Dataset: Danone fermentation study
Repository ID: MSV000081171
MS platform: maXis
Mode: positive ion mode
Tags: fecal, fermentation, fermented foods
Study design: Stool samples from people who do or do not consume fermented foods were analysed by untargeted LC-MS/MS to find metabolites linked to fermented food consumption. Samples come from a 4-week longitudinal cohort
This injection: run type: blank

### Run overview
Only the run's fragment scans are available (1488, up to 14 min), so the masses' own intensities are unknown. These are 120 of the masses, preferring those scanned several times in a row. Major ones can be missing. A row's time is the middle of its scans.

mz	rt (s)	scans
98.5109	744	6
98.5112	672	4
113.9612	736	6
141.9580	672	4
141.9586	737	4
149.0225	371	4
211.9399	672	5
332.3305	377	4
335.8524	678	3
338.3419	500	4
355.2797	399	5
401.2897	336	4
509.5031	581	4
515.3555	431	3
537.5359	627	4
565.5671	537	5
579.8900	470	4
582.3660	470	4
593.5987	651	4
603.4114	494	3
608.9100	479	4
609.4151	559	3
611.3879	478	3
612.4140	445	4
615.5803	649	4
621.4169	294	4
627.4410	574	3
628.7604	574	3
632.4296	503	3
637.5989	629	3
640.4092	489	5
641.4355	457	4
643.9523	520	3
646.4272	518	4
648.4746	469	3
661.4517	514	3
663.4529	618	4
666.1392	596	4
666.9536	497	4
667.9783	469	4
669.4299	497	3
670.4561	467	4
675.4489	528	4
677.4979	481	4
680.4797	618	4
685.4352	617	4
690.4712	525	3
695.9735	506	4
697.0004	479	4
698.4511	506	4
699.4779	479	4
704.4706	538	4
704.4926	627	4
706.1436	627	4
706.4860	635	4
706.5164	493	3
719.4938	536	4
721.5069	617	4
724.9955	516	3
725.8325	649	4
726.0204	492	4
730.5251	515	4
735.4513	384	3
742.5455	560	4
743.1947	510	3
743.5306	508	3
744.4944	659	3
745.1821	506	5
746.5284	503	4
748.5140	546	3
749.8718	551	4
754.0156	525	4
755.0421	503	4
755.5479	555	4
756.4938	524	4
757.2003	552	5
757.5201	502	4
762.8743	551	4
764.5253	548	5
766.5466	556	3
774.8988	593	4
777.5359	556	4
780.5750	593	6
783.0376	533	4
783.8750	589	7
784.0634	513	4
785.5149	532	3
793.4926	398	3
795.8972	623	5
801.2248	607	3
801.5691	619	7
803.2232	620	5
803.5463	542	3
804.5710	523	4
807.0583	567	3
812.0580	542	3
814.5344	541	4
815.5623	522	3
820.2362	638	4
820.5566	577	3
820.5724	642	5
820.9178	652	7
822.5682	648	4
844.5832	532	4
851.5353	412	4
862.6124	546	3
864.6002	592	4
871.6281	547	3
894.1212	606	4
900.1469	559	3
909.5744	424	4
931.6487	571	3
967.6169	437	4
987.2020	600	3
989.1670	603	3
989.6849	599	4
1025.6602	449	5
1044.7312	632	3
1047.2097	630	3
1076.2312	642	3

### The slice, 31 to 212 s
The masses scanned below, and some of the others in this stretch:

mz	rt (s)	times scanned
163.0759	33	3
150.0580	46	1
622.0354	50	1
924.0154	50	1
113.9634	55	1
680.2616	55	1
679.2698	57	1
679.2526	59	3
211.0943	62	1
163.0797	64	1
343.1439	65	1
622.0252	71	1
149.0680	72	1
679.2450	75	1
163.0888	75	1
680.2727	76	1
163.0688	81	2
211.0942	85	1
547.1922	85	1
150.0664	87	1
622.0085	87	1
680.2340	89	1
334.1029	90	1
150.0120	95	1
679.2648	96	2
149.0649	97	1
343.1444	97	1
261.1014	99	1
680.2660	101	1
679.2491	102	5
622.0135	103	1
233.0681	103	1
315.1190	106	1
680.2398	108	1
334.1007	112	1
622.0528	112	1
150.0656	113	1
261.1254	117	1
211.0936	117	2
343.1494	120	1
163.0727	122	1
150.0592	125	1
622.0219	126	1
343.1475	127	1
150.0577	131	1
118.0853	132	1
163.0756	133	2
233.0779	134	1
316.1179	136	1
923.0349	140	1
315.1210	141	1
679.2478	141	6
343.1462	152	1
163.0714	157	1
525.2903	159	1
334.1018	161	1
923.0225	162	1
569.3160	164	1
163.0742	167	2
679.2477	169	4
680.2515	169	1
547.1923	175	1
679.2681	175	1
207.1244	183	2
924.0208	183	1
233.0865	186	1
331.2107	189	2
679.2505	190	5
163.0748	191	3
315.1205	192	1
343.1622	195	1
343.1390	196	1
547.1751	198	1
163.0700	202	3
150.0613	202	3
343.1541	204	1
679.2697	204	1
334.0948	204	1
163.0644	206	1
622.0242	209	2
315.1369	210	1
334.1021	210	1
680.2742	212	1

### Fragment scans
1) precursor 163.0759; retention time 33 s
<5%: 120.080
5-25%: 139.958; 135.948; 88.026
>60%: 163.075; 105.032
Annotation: Best ion formula, uncertain: C10H11O2+.

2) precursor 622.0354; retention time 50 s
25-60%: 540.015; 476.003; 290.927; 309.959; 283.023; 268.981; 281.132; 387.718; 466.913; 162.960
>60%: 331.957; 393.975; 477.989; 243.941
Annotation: Likely inorganic or metal-containing ion.

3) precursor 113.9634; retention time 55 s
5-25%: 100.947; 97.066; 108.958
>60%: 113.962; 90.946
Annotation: Probably not a sample metabolite as such: iron adduct ion, FeC2H4NO+.

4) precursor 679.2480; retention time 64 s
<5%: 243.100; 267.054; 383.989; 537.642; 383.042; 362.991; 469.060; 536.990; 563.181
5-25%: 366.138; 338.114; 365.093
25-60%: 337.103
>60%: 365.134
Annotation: Best ion formula, uncertain: C35H35N8O5S+. This scan alone may not settle the call.
Ranked candidates for C35H34N8O5S [M+H]+:
- 0.19 [C-]#[N+]C(=Cc1cc2c(s1)-c1ccc(N(C)CCOC(=O)NCc3ccc(COc4nc(N)nc5nc[nH]c45)cc3)cc1C2(C)C)C(=O)OC
- 0.11 COC(=O)C(C#N)=Cc1cc2c(s1)-c1ccc(N(C)CCOC(=O)NCc3ccc(COc4nc(N)nc5nc[nH]c45)cc3)cc1C2(C)C
- 0.70 something else

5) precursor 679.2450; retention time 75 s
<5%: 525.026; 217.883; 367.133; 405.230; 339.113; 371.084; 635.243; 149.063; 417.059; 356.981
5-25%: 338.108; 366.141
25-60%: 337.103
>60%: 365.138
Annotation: Best ion formula, uncertain: C35H35N8O5S+. This scan alone may not settle the call.
Ranked candidates for C35H34N8O5S [M+H]+:
- 0.20 [C-]#[N+]C(=Cc1cc2c(s1)-c1ccc(N(C)CCOC(=O)NCc3ccc(COc4nc(N)nc5nc[nH]c45)cc3)cc1C2(C)C)C(=O)OC
- 0.09 COC(=O)C(C#N)=Cc1cc2c(s1)-c1ccc(N(C)CCOC(=O)NCc3ccc(COc4nc(N)nc5nc[nH]c45)cc3)cc1C2(C)C
- 0.71 something else

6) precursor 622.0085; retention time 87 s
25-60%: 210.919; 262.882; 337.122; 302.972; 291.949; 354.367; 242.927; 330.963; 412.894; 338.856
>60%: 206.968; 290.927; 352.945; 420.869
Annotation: Likely inorganic or metal-containing ion.

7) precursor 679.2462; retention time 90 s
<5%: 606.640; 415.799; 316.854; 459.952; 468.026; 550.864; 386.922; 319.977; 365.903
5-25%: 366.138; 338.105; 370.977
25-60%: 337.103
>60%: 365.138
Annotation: Best ion formula, uncertain: C35H35N8O5S+. This scan alone may not settle the call.
Ranked candidates for C35H34N8O5S [M+H]+:
- 0.19 [C-]#[N+]C(=Cc1cc2c(s1)-c1ccc(N(C)CCOC(=O)NCc3ccc(COc4nc(N)nc5nc[nH]c45)cc3)cc1C2(C)C)C(=O)OC
- 0.07 COC(=O)C(C#N)=Cc1cc2c(s1)-c1ccc(N(C)CCOC(=O)NCc3ccc(COc4nc(N)nc5nc[nH]c45)cc3)cc1C2(C)C
- 0.74 something else

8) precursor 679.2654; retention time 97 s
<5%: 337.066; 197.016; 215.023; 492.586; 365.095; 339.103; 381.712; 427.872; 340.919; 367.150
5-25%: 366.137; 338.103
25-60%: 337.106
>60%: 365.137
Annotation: Candidate ion formulas, none certain: C27H43N4O16+, score 0.13.

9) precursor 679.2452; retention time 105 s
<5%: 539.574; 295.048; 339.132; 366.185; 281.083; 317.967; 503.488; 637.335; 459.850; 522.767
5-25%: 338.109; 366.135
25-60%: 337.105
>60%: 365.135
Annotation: Best ion formula, uncertain: C35H35N8O5S+. This scan alone may not settle the call.
Ranked candidates for C35H34N8O5S [M+H]+:
- 0.19 [C-]#[N+]C(=Cc1cc2c(s1)-c1ccc(N(C)CCOC(=O)NCc3ccc(COc4nc(N)nc5nc[nH]c45)cc3)cc1C2(C)C)C(=O)OC
- 0.10 COC(=O)C(C#N)=Cc1cc2c(s1)-c1ccc(N(C)CCOC(=O)NCc3ccc(COc4nc(N)nc5nc[nH]c45)cc3)cc1C2(C)C
- 0.71 something else

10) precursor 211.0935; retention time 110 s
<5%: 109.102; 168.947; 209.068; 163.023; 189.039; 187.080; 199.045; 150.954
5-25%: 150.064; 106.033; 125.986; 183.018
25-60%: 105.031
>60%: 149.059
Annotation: Best ion formula, uncertain: C9H16NaO4+. This scan alone may not settle the call.

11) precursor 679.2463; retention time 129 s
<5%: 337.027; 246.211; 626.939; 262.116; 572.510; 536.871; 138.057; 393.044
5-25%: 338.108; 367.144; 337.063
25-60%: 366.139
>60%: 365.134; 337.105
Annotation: Candidate ion formulas, none certain: C33H40N2NaO12+, score 0.14.

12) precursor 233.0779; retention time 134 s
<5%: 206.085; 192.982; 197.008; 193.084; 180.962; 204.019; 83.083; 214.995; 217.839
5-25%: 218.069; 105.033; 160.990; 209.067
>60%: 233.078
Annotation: Ion formula C11H14NaO4+; adduct and structure open. Another ion of the same compound would help confirm this.

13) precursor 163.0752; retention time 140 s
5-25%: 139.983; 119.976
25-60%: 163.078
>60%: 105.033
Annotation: Likely formula C10H10O2 ([M+H]+, ion C10H11O2+).
Ranked candidates for C10H10O2 [M+H]+:
- 0.34 Allyl benzoate, C=CCOC(=O)c1ccccc1
- 0.09 Benzoylacetone, CC(=O)CC(=O)c1ccccc1
- 0.57 something else

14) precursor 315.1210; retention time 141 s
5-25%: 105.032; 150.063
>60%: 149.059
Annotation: Likely Diethylene glycol dibenzoate, O=C(OCCOCCOC(=O)c1ccccc1)c1ccccc1 (C18H18O5, [M+H]+). This scan alone may not settle the call.
Ranked candidates for C18H18O5 [M+H]+:
- 0.79 Diethylene glycol dibenzoate, O=C(OCCOCCOC(=O)c1ccccc1)c1ccccc1
- 0.21 something else

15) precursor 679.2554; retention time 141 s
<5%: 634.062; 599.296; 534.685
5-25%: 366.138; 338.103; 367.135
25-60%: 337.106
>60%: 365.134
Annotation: Candidate ion formulas, none certain: C28H43N2O17+, score 0.10.

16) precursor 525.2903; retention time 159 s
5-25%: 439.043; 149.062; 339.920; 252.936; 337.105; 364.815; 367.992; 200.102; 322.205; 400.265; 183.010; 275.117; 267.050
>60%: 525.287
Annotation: Best ion formula, uncertain: C22H46NaO12+. Another ion of the same compound would help confirm this.

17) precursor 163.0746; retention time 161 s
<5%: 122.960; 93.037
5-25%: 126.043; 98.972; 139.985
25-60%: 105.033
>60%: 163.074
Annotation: Candidate ion formulas, none certain: C10H11O2+, score 0.40.

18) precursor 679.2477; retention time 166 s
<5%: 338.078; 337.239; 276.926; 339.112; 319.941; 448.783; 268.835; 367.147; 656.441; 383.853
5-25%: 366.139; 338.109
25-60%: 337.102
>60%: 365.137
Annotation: Best ion formula, uncertain: C35H35N8O5S+. This scan alone may not settle the call.
Ranked candidates for C35H34N8O5S [M+H]+:
- 0.11 [C-]#[N+]C(=Cc1cc2c(s1)-c1ccc(N(C)CCOC(=O)NCc3ccc(COc4nc(N)nc5nc[nH]c45)cc3)cc1C2(C)C)C(=O)OC
- 0.06 COC(=O)C(C#N)=Cc1cc2c(s1)-c1ccc(N(C)CCOC(=O)NCc3ccc(COc4nc(N)nc5nc[nH]c45)cc3)cc1C2(C)C
- 0.83 something else

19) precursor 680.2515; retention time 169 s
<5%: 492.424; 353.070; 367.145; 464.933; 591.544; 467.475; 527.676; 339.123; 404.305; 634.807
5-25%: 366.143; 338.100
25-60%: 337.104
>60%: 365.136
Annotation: Candidate ion formulas, none certain: C30H43NNaO15+, score 0.17.

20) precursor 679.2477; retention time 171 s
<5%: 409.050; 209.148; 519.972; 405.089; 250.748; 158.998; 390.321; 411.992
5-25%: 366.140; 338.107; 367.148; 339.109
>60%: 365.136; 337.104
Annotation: Best ion formula, uncertain: C35H35N8O5S+. This scan alone may not settle the call.
Ranked candidates for C35H34N8O5S [M+H]+:
- 0.11 [C-]#[N+]C(=Cc1cc2c(s1)-c1ccc(N(C)CCOC(=O)NCc3ccc(COc4nc(N)nc5nc[nH]c45)cc3)cc1C2(C)C)C(=O)OC
- 0.06 COC(=O)C(C#N)=Cc1cc2c(s1)-c1ccc(N(C)CCOC(=O)NCc3ccc(COc4nc(N)nc5nc[nH]c45)cc3)cc1C2(C)C
- 0.83 something else

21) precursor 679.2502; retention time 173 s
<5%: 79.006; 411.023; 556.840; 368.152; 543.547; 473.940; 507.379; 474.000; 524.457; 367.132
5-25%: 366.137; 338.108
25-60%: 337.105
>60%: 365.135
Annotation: Best ion formula, uncertain: C38H40NaO10+. Another ion of the same compound would help confirm this.

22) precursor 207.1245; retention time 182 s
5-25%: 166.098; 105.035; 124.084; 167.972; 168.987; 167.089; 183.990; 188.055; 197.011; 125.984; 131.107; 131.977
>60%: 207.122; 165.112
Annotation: Ion formula C10H15N4O+; adduct and structure open. This scan alone may not settle the call.

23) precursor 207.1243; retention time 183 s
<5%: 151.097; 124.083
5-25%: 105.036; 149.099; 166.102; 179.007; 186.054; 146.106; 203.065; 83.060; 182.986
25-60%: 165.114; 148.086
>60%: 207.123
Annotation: Precursor loses C2H2O to 165.114. Likely formula C10H14N4O ([M+H]+, ion C10H15N4O+).

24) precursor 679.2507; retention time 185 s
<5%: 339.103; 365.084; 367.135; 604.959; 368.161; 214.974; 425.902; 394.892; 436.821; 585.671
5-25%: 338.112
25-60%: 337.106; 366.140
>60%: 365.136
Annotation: Best ion formula, uncertain: C38H40NaO10+. Another ion of the same compound would help confirm this.

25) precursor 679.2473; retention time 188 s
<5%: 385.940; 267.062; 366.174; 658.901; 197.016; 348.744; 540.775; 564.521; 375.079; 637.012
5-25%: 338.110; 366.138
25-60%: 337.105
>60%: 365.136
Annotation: Best ion formula, uncertain: C35H35N8O5S+. This scan alone may not settle the call.
Ranked candidates for C35H34N8O5S [M+H]+:
- 0.11 [C-]#[N+]C(=Cc1cc2c(s1)-c1ccc(N(C)CCOC(=O)NCc3ccc(COc4nc(N)nc5nc[nH]c45)cc3)cc1C2(C)C)C(=O)OC
- 0.06 COC(=O)C(C#N)=Cc1cc2c(s1)-c1ccc(N(C)CCOC(=O)NCc3ccc(COc4nc(N)nc5nc[nH]c45)cc3)cc1C2(C)C
- 0.83 something else

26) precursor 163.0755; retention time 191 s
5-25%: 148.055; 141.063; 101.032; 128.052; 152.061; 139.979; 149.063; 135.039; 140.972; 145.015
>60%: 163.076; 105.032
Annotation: Ion formula C10H11O2+; adduct and structure open. This scan alone may not settle the call.

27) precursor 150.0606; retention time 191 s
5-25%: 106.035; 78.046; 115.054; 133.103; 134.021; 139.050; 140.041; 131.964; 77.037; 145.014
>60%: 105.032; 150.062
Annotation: No confident match or formula.

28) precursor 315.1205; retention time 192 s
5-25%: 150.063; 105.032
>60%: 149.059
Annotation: Tentatively Diethylene glycol dibenzoate, O=C(OCCOCCOC(=O)c1ccccc1)c1ccccc1 (C18H18O5, [M+H]+).
Ranked candidates for C18H18O5 [M+H]+:
- 0.62 Diethylene glycol dibenzoate, O=C(OCCOCCOC(=O)c1ccccc1)c1ccccc1
- 0.38 something else

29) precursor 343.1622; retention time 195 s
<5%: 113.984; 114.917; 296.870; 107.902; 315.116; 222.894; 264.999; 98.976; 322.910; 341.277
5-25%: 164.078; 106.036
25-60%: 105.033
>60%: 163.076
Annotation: Best ion formula, uncertain: C17H24N2NaO4+. This scan alone may not settle the call.

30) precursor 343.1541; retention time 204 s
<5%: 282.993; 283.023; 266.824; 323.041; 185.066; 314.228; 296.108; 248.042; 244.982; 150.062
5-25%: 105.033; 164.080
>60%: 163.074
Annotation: Best ion formula, uncertain: C20H23O5+. Another ion of the same compound would help confirm this.

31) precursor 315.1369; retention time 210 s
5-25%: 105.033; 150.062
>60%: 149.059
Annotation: Candidate ion formulas, none certain: C22H19O2+, score 0.28; C14H23N2O4S+, score 0.09.

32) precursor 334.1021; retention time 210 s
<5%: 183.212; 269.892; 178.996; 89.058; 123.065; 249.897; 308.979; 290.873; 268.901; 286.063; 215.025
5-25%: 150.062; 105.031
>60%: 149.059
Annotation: Candidate ion formulas, none certain: C16H17FN3O2S+, score 0.38.

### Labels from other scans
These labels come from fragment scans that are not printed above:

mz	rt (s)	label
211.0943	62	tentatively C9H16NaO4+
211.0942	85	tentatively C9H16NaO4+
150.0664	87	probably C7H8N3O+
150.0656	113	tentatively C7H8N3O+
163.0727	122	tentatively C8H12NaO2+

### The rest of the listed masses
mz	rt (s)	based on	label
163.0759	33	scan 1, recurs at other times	tentatively C10H11O2+ (perhaps background, or a peak's tail)
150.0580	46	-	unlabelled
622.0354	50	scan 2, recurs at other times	probably an inorganic or metal-containing ion (perhaps background, or a peak's tail)
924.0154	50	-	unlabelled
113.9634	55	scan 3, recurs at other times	probably an iron adduct ion (perhaps background, or a peak's tail)
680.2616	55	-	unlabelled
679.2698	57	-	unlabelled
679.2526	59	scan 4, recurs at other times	tentatively C35H35N8O5S+ (perhaps background, or a peak's tail)
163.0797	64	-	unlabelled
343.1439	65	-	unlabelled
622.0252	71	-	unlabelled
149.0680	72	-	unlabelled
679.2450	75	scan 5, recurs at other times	tentatively C35H35N8O5S+ (perhaps background, or a peak's tail)
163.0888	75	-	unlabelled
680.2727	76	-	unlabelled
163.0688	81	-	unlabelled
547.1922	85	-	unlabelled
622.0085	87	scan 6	probably an inorganic or metal-containing ion
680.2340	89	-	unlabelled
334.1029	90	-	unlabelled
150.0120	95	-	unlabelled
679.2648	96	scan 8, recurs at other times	unlabelled (perhaps background, or a peak's tail)
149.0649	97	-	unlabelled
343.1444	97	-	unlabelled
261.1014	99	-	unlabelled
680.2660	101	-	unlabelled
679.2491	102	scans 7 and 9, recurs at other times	tentatively C35H35N8O5S+ (perhaps background, or a peak's tail)
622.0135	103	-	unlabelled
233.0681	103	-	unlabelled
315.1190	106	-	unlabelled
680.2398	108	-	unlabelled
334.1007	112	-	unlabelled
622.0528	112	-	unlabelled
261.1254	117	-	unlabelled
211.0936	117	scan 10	tentatively C9H16NaO4+
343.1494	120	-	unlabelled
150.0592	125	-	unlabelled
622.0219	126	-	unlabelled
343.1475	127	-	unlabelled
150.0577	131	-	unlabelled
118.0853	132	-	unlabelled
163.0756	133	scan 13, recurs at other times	probably C10H10O2 [M+H]+ (perhaps background, or a peak's tail)
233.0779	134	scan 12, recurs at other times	probably C11H14NaO4+ (perhaps background, or a peak's tail)
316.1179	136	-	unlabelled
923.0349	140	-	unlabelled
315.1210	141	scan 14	likely Diethylene glycol dibenzoate, C18H18O5 [M+H]+, usually a lab contaminant
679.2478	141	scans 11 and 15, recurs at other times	unlabelled (perhaps background, or a peak's tail)
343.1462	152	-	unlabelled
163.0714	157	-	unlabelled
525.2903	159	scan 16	tentatively C22H46NaO12+
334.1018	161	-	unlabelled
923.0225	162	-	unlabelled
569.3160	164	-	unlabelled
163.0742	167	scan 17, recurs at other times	unlabelled (perhaps background, or a peak's tail)
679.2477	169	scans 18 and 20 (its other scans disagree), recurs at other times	tentatively C35H35N8O5S+ (perhaps background, or a peak's tail)
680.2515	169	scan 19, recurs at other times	unlabelled (perhaps background, or a peak's tail)
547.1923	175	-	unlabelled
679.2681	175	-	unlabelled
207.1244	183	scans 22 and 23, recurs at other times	probably C10H14N4O [M+H]+ (perhaps background, or a peak's tail)
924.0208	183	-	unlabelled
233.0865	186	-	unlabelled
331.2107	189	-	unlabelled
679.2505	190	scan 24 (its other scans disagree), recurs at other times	tentatively C38H40NaO10+ (perhaps background, or a peak's tail)
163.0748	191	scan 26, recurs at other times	probably C10H11O2+ (perhaps background, or a peak's tail)
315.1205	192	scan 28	tentatively Diethylene glycol dibenzoate, C18H18O5 [M+H]+, usually a lab contaminant
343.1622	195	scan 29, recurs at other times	tentatively C17H24N2NaO4+ (perhaps background, or a peak's tail)
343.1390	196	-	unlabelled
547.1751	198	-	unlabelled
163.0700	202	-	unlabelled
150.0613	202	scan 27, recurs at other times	unlabelled (perhaps background, or a peak's tail)
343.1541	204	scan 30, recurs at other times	tentatively C20H23O5+ (perhaps background, or a peak's tail)
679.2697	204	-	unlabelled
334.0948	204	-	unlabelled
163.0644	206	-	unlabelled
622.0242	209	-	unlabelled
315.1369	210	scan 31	unlabelled
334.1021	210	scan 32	unlabelled
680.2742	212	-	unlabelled